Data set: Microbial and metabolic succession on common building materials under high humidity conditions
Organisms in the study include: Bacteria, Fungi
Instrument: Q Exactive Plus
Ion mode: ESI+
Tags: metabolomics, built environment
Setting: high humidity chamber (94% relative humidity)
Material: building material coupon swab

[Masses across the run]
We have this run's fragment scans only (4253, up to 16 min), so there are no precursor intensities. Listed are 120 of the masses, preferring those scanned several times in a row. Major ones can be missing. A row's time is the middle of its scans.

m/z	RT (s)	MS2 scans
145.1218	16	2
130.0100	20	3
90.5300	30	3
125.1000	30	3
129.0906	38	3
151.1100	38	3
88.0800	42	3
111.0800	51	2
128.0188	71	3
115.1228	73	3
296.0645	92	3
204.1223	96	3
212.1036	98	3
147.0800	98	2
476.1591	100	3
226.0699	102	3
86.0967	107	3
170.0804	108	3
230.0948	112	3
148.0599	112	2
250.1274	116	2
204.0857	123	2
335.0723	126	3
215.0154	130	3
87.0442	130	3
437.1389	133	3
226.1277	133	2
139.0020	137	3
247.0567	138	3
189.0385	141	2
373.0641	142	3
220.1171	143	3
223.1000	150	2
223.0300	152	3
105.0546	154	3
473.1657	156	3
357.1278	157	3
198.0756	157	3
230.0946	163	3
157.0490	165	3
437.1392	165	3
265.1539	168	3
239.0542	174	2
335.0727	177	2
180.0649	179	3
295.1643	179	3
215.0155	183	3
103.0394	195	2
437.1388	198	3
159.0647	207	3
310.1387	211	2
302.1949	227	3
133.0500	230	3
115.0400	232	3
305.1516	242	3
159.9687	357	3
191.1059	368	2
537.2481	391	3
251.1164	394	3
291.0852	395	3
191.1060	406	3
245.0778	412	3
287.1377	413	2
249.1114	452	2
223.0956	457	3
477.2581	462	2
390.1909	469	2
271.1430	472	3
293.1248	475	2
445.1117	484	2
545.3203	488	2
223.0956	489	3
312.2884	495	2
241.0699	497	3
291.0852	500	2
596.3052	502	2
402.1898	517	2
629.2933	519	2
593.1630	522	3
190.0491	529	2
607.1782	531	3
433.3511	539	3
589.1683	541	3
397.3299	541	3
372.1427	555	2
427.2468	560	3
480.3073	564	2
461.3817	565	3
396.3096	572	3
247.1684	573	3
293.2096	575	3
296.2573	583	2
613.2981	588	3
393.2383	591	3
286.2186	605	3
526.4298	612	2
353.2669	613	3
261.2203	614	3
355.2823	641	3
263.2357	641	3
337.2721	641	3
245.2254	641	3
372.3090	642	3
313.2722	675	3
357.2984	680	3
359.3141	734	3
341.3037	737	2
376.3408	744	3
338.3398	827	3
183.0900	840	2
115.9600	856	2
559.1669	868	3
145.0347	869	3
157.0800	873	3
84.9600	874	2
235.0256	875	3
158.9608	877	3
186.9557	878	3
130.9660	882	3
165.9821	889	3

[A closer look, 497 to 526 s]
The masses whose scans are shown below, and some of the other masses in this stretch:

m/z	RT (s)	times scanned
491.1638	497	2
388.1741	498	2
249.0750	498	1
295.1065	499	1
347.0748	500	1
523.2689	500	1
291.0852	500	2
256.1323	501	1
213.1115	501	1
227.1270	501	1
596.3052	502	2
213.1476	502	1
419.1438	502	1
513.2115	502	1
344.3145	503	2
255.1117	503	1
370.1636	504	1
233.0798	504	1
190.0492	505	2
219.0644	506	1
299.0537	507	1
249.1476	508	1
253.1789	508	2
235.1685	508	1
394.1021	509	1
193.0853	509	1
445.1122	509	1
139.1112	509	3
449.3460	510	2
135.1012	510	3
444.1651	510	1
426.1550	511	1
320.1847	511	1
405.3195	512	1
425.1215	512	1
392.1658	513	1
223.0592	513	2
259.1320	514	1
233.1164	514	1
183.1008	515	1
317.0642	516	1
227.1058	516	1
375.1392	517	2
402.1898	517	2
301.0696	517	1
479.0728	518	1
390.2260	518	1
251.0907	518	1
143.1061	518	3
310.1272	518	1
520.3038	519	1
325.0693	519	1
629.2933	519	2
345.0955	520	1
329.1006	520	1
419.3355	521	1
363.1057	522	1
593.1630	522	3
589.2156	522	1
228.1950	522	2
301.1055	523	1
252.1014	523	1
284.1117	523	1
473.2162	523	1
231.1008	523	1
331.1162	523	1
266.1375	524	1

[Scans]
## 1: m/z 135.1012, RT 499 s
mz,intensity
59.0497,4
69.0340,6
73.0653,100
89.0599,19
Likely 2-(2-Ethoxyethoxy)ethanol, CCOCCOCCO (C6H14O3, [M+H]+). Likely class: Organooxygen compounds.
Fragment ions:
  59.0497 C3H7O+ loss of C3H8O2
  69.0340 C4H5O+
  73.0653 C4H9O+ from *CCOCC
  89.0599 C4H9O2+ loss of C2H6O
Ranked candidates for C6H14O3 [M+H]+:
  2-(2-Ethoxyethoxy)ethanol, CCOCCOCCO: 0.80
  other: 0.20

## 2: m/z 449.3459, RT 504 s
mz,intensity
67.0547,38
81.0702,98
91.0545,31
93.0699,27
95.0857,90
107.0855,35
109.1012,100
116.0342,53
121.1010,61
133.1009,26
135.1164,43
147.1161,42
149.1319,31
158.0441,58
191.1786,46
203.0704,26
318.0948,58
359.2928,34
Tentative composition C24H49O7+.
Fragment ions:
  67.0547 C5H7+
  81.0702 C6H9+
  91.0545 C7H7+
  93.0699 C7H9+
  95.0857 C7H11+
  107.0855 C8H11+
  109.1012 C8H13+
  121.1010 C9H13+
  133.1009 C10H13+
  135.1164 C10H15+
  147.1161 C11H15+
  149.1319 C11H17+
  191.1786 C14H23+
  359.2928 C24H39O2+

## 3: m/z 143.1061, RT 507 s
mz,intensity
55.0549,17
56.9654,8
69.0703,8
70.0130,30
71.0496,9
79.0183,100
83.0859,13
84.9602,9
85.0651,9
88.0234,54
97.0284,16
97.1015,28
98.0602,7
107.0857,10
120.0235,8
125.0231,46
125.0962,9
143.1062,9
Likely formula C8H14O2 ([M+H]+, ion C8H15O2+). Some main peaks are unassigned, so the spectrum may be mixed.

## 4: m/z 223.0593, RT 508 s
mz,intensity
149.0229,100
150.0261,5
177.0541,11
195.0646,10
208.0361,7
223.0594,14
Composition C11H11O5+; not identified further.
Fragment ions:
  149.0229 C8H5O3+ loss of C3H6O2
  177.0541 C10H9O3+ loss of CH2O2
  195.0646 C10H11O4+ loss of CO
  223.0594 precursor

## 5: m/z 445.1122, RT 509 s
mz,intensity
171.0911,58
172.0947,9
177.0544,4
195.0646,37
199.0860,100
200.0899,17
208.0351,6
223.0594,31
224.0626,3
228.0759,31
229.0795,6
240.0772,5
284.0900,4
Tentative composition C22H21O10+. A better scan would help confirm this. Some main peaks are unassigned, so the spectrum may be mixed.

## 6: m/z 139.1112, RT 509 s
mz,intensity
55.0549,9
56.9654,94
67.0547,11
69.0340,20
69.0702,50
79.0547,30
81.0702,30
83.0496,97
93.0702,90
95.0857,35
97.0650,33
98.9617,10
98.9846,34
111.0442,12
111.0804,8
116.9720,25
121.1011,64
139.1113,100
Likely formula C9H14O ([M+H]+, ion C9H15O+).
Fragment ions:
  55.0549 C4H7+ loss of C5H8O
  67.0547 C5H7+ loss of C4H8O
  69.0340 C4H5O+ loss of C5H10
  69.0702 C5H9+ loss of C4H6O
  79.0547 C6H7+ loss of C3H8O
  81.0702 C6H9+ loss of C3H6O
  83.0496 C5H7O+ loss of C4H8
  93.0702 C7H9+ loss of C2H6O
  95.0857 C7H11+ loss of C2H4O
  97.0650 C6H9O+ loss of C3H6
  111.0804 C7H11O+ loss of C2H4
  121.1011 C9H13+ loss of H2O
  139.1113 precursor
Ranked candidates for C9H14O [M+H]+:
  Isophorone, CC1=CC(=O)CC(C)(C)C1: 0.04
  7-methylocta-1,6-dien-3-one, C=CC(=O)CCC=C(C)C: 0.04
  Trans,cis-2,6-Nonadienal, CCC=CCCC=CC=O: 0.03
  other: 0.89

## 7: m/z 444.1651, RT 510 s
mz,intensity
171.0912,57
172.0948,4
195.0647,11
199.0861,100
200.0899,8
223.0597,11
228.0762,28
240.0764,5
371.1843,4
Formula C24H21N5O4, ion [M+H]+. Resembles BRD-K35234321-001-01-9 (CC1C(=O)N2c3ccccc3C3(O)CC4C(=O)NC(C)(c5nc6ccccc6c(=O)n54)N1C23) but not peak for peak; possibly an isomer.
Fragment ions:
  171.0912 C11H11N2+
  199.0861 C12H11N2O+
  228.0762 C12H10N3O2+
  240.0764 C13H10N3O2+

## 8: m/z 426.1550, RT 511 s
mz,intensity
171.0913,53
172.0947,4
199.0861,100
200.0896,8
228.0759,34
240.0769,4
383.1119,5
Comes out with scan 7, and together they fit one molecule, C24H21N5O4, as [M+H]+ there and [M+H-H2O]+ here. The ion is then C24H20N5O3+.
Fragment ions:
  171.0913 C11H11N2+
  199.0861 C12H11N2O+
  228.0759 C12H10N3O2+
  240.0769 C13H10N3O2+

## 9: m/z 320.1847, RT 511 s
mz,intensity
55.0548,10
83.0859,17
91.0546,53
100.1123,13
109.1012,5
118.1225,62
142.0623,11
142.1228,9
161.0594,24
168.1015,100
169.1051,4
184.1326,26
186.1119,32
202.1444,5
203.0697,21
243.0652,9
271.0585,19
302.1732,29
Composition C18H26NO4+; not identified further.
Fragment ions:
  55.0548 C4H7+
  83.0859 C6H11+
  91.0546 C7H7+
  100.1123 C6H14N+
  109.1012 C8H13+
  118.1225 C6H16NO+
  142.1228 C8H16NO+
  161.0594 C10H9O2+
  168.1015 C9H14NO2+
  184.1326 C10H18NO2+
  186.1119 C9H16NO3+
  202.1444 C10H20NO3+
  203.0697 C12H11O3+

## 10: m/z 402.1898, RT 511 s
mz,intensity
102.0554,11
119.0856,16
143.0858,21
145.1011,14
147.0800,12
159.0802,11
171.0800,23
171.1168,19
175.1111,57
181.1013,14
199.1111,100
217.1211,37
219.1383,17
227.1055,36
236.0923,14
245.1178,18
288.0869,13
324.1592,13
Likely formula C22H24O6 ([M+NH4]+, ion C22H28NO6+).
Fragment ions:
  119.0856 C9H11+
  143.0858 C11H11+
  145.1011 C11H13+
  147.0800 C10H11O+
  159.0802 C11H11O+
  171.0800 C12H11O+
  171.1168 C13H15+
  175.1111 C12H15O+
  181.1013 C14H13+
  199.1111 C14H15O+
  219.1383 C14H19O2+
  236.0923 C12H14NO4+
  245.1178 C15H17O3+
  288.0869 C15H14NO5+
  324.1592 C20H22NO3+ loss of C2H6O3

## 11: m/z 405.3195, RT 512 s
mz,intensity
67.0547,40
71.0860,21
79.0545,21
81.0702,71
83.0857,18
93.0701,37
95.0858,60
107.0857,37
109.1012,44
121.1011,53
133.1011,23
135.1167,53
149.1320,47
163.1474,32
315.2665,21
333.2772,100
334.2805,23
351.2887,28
Likely formula C22H44O6 ([M+H]+, ion C22H45O6+).
Fragment ions:
  67.0547 C5H7+
  71.0860 C5H11+
  79.0545 C6H7+
  81.0702 C6H9+
  83.0857 C6H11+
  93.0701 C7H9+
  95.0858 C7H11+
  107.0857 C8H11+
  109.1012 C8H13+
  121.1011 C9H13+
  133.1011 C10H13+
  135.1167 C10H15+
  149.1320 C11H17+
  163.1474 C12H19+
  351.2887 C22H39O3+ loss of 3 H2O
Ranked candidates for C22H44O6 [M+H]+:
  3,5,10,14,15-pentahydroxy-12,16-dimethylicosan-2-one, CCCCC(C)C(O)C(O)CC(C)CC(O)CCCCC(O)CC(O)C(C)=O: 0.11
  9,10,12,13-tetrahydroxydocosanoic acid, CCCCCCCCCC(O)C(O)CC(O)C(O)CCCCCCCC(=O)O: 0.06
  CCCCCCCC(O)C(O)CCC(O)C(O)CCCCCCCCC(=O)O (in silico): 0.05
  other: 0.78

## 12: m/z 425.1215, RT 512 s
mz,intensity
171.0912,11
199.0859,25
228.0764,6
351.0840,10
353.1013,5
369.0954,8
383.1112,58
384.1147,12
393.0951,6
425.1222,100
Likely formula C23H20O8 ([M+H]+, ion C23H21O8+).
Fragment ions:
  353.1013 C20H17O6+ loss of C3H4O2
  369.0954 C20H17O7+ loss of C3H4O
  383.1112 C21H19O7+ loss of C2H2O
  393.0951 C22H17O7+ loss of CH4O
  425.1222 precursor
Ranked candidates for C23H20O8 [M+H]+:
  demethylkotanin, COc1cc(C)c2c(OC)cc(=O)oc2c1-c1c(O)cc(C)c2c(OC)cc(=O)oc12: 0.12
  Isokotanin B, COc1cc2oc(=O)cc(OC)c2c(C)c1-c1c(O)cc2oc(=O)cc(OC)c2c1C: 0.03
  other: 0.85

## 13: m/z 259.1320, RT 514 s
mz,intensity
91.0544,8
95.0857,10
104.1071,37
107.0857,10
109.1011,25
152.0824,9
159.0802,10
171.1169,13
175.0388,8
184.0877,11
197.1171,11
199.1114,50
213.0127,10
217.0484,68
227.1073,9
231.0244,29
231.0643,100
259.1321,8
Tentative composition C16H19O3+.

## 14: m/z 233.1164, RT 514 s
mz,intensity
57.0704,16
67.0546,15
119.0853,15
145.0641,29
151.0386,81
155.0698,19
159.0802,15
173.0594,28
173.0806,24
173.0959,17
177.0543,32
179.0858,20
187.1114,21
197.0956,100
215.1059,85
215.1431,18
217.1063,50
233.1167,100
Composition C14H17O3+; not identified further.
Fragment ions:
  57.0704 C4H9+
  67.0546 C5H7+
  119.0853 C9H11+
  145.0641 C10H9O+ loss of C4H8O2
  151.0386 C8H7O3+ loss of C6H10
  155.0698 C8H11O3+ loss of C6H6
  159.0802 C11H11O+ loss of C3H6O2
  173.0594 C11H9O2+ loss of C3H8O
  173.0959 C12H13O+ loss of C2H4O2
  177.0543 C10H9O3+ loss of C4H8
  179.0858 C14H11+ loss of 3 H2O
  187.1114 C13H15O+ loss of CH2O2
  197.0956 C14H13O+ loss of 2 H2O
  215.1059 C14H15O2+ loss of H2O
  233.1167 precursor

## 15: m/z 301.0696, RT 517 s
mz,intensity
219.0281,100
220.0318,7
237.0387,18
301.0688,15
Composition C16H13O6+; not identified further.
Fragment ions:
  219.0281 C11H7O5+ loss of C5H6O
  237.0387 C11H9O6+ loss of C5H4
  301.0688 precursor

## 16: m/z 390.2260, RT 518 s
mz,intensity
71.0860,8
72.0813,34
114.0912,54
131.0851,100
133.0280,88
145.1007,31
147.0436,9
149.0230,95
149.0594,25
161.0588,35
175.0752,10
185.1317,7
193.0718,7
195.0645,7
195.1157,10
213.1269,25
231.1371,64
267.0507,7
Composition C22H32NO5+; not identified further. Likely class: Naphthofurans.
Fragment ions:
  71.0860 C5H11+
  72.0813 C4H10N+
  114.0912 C6H12NO+
  131.0851 C10H11+
  133.0280 C8H5O2+
  145.1007 C11H13+
  147.0436 C9H7O2+
  149.0230 C8H5O3+
  149.0594 C9H9O2+
  161.0588 C10H9O2+
  175.0752 C11H11O2+
  185.1317 C14H17+
  195.0645 C10H11O4+
  195.1157 C15H15+
  213.1269 C15H17O+
  231.1371 C15H19O2+

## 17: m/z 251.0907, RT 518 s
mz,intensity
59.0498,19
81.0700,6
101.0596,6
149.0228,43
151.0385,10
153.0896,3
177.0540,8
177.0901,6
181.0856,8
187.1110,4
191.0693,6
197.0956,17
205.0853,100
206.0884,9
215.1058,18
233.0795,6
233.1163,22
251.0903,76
Likely formula C13H14O5 ([M+H]+, ion C13H15O5+).
Fragment ions:
  59.0498 C3H7O+
  81.0700 C6H9+
  101.0596 C5H9O2+
  149.0228 C8H5O3+
  151.0385 C8H7O3+
  177.0540 C10H9O3+ loss of C3H6O2
  177.0901 C11H13O2+ loss of C2H2O3
  181.0856 C10H13O3+ loss of C3H2O2
  191.0693 C11H11O3+ loss of C2H4O2
  205.0853 C12H13O3+ loss of CH2O2
  251.0903 precursor

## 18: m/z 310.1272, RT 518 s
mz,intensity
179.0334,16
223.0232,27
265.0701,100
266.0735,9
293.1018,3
Composition C15H20NO6+; not identified further.
Fragment ions:
  179.0334 C9H7O4+
  223.0232 C10H7O6+ loss of C5H13N
  265.0701 C13H13O6+ loss of C2H7N

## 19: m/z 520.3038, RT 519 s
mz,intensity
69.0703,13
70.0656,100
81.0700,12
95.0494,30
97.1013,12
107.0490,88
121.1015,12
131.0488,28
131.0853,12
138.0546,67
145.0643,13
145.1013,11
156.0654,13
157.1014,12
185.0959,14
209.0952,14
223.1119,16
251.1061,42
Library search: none. Candidate ion formulas, none certain: C32H42NO5+ 0.79. Assuming C32H42NO5+: peaks explained: 251.1061 C17H15O2+, 223.1119 C16H15O+, 209.0952 C15H13O+, 185.0959 C13H13O+, 157.1014 C12H13+, 156.0654 C7H10NO3+, 145.1013 C11H13+, 145.0643 C10H9O+, 138.0546 C7H8NO2+, 131.0853 C10H11+, 131.0488 C9H7O+, 121.1015 C9H13+, 107.0490 C7H7O+, 97.1013 C7H13+, 95.0494 C6H7O+, 81.0700 C6H9+, 70.0656 C4H8N+, 69.0703 C5H9+.

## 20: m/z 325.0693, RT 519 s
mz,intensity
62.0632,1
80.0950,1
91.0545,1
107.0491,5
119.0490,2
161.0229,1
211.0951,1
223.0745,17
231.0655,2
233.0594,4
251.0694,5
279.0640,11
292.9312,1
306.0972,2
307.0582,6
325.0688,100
Likely formula C18H12O6 ([M+H]+, ion C18H13O6+).
Fragment ions:
  91.0545 C7H7+
  107.0491 C7H7O+
  119.0490 C8H7O+
  161.0229 C9H5O3+
  223.0745 C15H11O2+
  233.0594 C16H9O2+ loss of C2H4O4
  251.0694 C16H11O3+ loss of C2H2O3
  279.0640 C17H11O4+ loss of CH2O2
  325.0688 precursor
Ranked candidates for C18H12O6 [M+H]+:
  Atromentin, O=C1C(O)=C(c2ccc(O)cc2)C(=O)C(O)=C1c1ccc(O)cc1: 0.22
  O=C1OC(=Cc2ccc(O)cc2)C(=O)C(c2ccc(O)cc2)=C1O: 0.09
  Fluostatin C, CC12OC1C(O)c1c(cc(O)c3c1C(=O)c1cccc(O)c1-3)C2=O: 0.07
  other: 0.62

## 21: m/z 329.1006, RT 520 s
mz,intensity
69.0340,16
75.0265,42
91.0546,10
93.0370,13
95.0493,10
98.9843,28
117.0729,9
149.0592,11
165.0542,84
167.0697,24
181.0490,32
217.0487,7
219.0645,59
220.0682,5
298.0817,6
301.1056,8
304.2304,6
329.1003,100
Composition C18H17O6+; not identified further.
Fragment ions:
  69.0340 C4H5O+
  91.0546 C7H7+
  95.0493 C6H7O+
  149.0592 C9H9O2+
  165.0542 C9H9O3+
  167.0697 C9H11O3+
  181.0490 C9H9O4+
  217.0487 C12H9O4+
  219.0645 C12H11O4+
  301.1056 C17H17O5+ loss of CO
  329.1003 precursor

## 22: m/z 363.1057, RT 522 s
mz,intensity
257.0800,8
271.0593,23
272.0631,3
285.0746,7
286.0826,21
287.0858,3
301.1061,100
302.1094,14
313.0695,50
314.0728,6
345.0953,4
Likely formula C18H18O8 ([M+H]+, ion C18H19O8+).
Fragment ions:
  257.0800 C15H13O4+
  271.0593 C15H11O5+ loss of C3H8O3
  285.0746 C16H13O5+ loss of C2H6O3
  286.0826 C16H14O5+•
  301.1061 C17H17O5+ loss of CH2O3
  313.0695 C17H13O6+
Ranked candidates for C18H18O8 [M+H]+:
  COC(=O)c1cc(OC)cc(OC)c1Oc1cc(C)cc(O)c1C(=O)O (in silico): 0.06
  8'-O-methylasterric acid, COC(=O)c1cc(O)cc(OC)c1Oc1cc(C)cc(OC)c1C(=O)O: 0.05
  other: 0.89

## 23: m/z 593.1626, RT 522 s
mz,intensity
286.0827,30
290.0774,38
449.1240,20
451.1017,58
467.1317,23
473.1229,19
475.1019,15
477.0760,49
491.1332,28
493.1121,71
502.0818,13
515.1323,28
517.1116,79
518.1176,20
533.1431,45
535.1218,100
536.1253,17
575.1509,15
Likely formula C31H28O12 ([M+H]+, ion C31H29O12+).
Fragment ions:
  286.0827 C16H14O5+•
  290.0774 C15H14O6+•
  449.1240 C25H21O8+
  451.1017 C24H19O9+
  467.1317 C25H23O9+
  473.1229 C27H21O8+
  475.1019 C26H19O9+
  491.1332 C27H23O9+
  493.1121 C26H21O10+
  515.1323 C29H23O9+ loss of C2H6O3
  517.1116 C28H21O10+ loss of C3H8O2
  533.1431 C29H25O10+ loss of C2H4O2
  535.1218 C28H23O11+ loss of C3H6O
Ranked candidates for C31H28O12 [M+H]+:
  aurasperone C, COc1cc(OC)c2c(O)c3c(c(-c4c(O)cc5cc6c(c(O)c5c4OC)C(=O)CC(C)(O)O6)c2c1)OC(C)(O)CC3=O: 0.43
  other: 0.57

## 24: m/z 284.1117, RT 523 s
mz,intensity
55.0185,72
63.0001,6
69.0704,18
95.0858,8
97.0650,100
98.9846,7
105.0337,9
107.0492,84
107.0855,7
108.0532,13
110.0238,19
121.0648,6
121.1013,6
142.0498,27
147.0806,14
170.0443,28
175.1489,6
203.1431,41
Composition C13H18NO6+; not identified further.
Fragment ions:
  55.0185 C3H3O+
  69.0704 C5H9+
  95.0858 C7H11+
  97.0650 C6H9O+
  105.0337 C7H5O+
  107.0492 C7H7O+
  107.0855 C8H11+
  110.0238 C5H4NO2+
  121.0648 C8H9O+
  121.1013 C9H13+
  142.0498 C6H8NO3+
  147.0806 C10H11O+
  170.0443 C7H8NO4+

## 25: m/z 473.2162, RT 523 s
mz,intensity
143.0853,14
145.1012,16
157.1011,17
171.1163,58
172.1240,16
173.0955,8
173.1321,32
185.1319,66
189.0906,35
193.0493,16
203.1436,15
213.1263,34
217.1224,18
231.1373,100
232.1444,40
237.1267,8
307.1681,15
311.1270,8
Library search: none. Candidate ion formulas, none certain: C27H29N4O4+ 0.15. Small ions: 173.1321 C13H17+, 171.1163 C13H15+, 157.1011 C12H13+, 145.1012 C11H13+, 143.0853 C11H11+.

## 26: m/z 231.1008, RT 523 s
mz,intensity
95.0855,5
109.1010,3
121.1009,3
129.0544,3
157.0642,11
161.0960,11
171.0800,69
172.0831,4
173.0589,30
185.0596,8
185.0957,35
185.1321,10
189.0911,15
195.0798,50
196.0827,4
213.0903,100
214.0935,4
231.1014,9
Composition C14H15O3+; not identified further.
Fragment ions:
  95.0855 C7H11+
  157.0642 C11H9O+ loss of C3H6O2
  161.0960 C11H13O+ loss of C3H2O2
  171.0800 C12H11O+ loss of C2H4O2
  173.0589 C11H9O2+ loss of C3H6O
  185.0596 C12H9O2+ loss of C2H6O
  185.0957 C13H13O+ loss of CH2O2
  189.0911 C12H13O2+ loss of C2H2O
  195.0798 C14H11O+ loss of 2 H2O
  213.0903 C14H13O2+ loss of H2O
  231.1014 precursor

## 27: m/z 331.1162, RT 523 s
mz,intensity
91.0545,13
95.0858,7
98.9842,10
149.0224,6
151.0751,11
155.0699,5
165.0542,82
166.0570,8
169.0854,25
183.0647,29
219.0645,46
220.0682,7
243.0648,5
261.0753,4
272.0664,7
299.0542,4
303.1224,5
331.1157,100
Likely formula C18H18O6 ([M+H]+, ion C18H19O6+).
Fragment ions:
  91.0545 C7H7+
  95.0858 C7H11+
  149.0224 C8H5O3+
  151.0751 C9H11O2+
  155.0699 C8H11O3+
  165.0542 C9H9O3+
  169.0854 C9H13O3+
  183.0647 C9H11O4+
  219.0645 C12H11O4+
  243.0648 C14H11O4+ loss of C4H8O2
  261.0753 C14H13O5+ loss of C4H6O
  303.1224 C17H19O5+ loss of CO
  331.1157 precursor
Ranked candidates for C18H18O6 [M+H]+:
  Dihydrovermistatin, CCCc1cc(=O)c(C2OC(=O)c3cc(OC)cc(OC)c32)co1: 0.35
  CCCc1cc(=O)c(C2OC(=O)c3c(OC)ccc(OC)c32)co1: 0.05
  CC1(C)C(=O)C(=O)CC(=CC=C2CC(=O)C(=O)C(C)(C)C2=O)C1=O: 0.04
  other: 0.56

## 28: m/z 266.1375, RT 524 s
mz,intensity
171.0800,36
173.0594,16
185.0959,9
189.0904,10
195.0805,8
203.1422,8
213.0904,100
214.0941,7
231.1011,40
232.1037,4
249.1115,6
Likely formula C14H16O4 ([M+NH4]+, ion C14H20NO4+).
Fragment ions:
  171.0800 C12H11O+
  173.0594 C11H9O2+
  185.0959 C13H13O+
  189.0904 C12H13O2+ loss of C2H7NO2
  195.0805 C14H11O+
  213.0904 C14H13O2+ loss of 2 H2O + NH3
  231.1011 C14H15O3+ loss of H2O + NH3
  249.1115 C14H17O4+ loss of NH3
Ranked candidates for C14H16O4 [M+NH4]+:
  8-hydroxy-3-(4-oxopentyl)-3,4-dihydroisochromen-1-one, CC(=O)CCCC1Cc2cccc(O)c2C(=O)O1: 0.19
  other: 0.81

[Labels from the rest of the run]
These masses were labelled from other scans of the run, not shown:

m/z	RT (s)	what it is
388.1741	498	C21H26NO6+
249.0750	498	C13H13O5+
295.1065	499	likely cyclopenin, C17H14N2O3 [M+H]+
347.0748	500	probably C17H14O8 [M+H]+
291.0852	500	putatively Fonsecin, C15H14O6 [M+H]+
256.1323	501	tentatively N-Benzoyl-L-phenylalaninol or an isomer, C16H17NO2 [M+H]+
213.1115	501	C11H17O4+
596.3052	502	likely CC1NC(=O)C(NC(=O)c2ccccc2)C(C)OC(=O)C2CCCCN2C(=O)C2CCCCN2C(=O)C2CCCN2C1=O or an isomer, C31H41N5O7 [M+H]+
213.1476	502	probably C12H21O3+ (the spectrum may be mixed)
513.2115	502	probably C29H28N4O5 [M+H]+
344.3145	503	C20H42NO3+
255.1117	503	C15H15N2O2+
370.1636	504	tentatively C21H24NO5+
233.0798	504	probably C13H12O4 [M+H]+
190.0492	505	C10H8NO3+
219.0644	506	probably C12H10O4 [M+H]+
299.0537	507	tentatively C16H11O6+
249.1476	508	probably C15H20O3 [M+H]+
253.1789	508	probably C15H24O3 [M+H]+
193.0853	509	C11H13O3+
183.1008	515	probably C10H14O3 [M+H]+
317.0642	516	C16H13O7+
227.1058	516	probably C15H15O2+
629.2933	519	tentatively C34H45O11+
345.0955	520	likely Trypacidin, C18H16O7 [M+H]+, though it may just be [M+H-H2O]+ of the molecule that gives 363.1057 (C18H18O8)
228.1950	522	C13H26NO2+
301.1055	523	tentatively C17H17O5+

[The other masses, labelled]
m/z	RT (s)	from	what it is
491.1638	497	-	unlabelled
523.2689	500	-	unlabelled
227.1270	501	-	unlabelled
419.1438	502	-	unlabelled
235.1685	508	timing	probably [M+H-H2O]+ of the molecule that gives 253.1789 (C15H24O3)
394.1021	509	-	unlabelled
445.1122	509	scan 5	tentatively C22H21O10+ (the spectrum may be mixed)
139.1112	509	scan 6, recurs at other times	probably C9H14O [M+H]+ (perhaps background, or a peak's tail)
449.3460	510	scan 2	tentatively C24H49O7+
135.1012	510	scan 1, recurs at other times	likely 2-(2-Ethoxyethoxy)ethanol, C6H14O3 [M+H]+, usually a lab contaminant (perhaps background, or a peak's tail)
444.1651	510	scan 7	tentatively BRD-K35234321-001-01-9 or an isomer, C24H21N5O4 [M+H]+
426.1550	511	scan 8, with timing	probably [M+H-H2O]+ of the molecule that gives 444.1651 (tentatively BRD-K35234321-001-01-9 or an isomer)
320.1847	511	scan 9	C18H26NO4+
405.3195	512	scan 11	probably C22H44O6 [M+H]+
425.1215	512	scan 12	probably C23H20O8 [M+H]+
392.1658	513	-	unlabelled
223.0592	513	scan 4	C11H11O5+
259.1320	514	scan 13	tentatively C16H19O3+
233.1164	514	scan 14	C14H17O3+
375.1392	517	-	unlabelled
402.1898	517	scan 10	probably C22H24O6 [M+NH4]+
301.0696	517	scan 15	C16H13O6+
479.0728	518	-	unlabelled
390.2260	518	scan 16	C22H32NO5+
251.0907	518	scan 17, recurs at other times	probably C13H14O5 [M+H]+ (perhaps background, or a peak's tail)
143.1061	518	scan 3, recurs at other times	probably C8H14O2 [M+H]+ (the spectrum may be mixed) (perhaps background, or a peak's tail)
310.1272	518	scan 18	C15H20NO6+
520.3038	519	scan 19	unlabelled
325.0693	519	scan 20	probably C18H12O6 [M+H]+
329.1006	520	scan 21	C18H17O6+
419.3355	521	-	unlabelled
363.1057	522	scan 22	probably C18H18O8 [M+H]+
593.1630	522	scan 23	probably C31H28O12 [M+H]+
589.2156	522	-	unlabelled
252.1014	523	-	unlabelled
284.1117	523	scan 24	C13H18NO6+
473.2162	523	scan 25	unlabelled
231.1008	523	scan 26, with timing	probably [M+H-H2O]+ of the molecule that gives 266.1375 (C14H16O4)
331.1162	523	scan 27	probably C18H18O6 [M+H]+
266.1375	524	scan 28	probably C14H16O4 [M+NH4]+

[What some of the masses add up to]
- At 508 s, 2 masses probably come from one molecule, C15H24O3: 253.1789 [M+H]+ and 235.1685 [M+H-H2O]+.
- At 510 s, 2 masses probably come from one molecule, tentatively BRD-K35234321-001-01-9 or an isomer (C24H21N5O4): 444.1651 [M+H]+ and 426.1550 [M+H-H2O]+.
- At 524 s, 2 masses probably come from one molecule, C14H16O4: 266.1375 [M+NH4]+ and 231.1008 [M+H-H2O]+.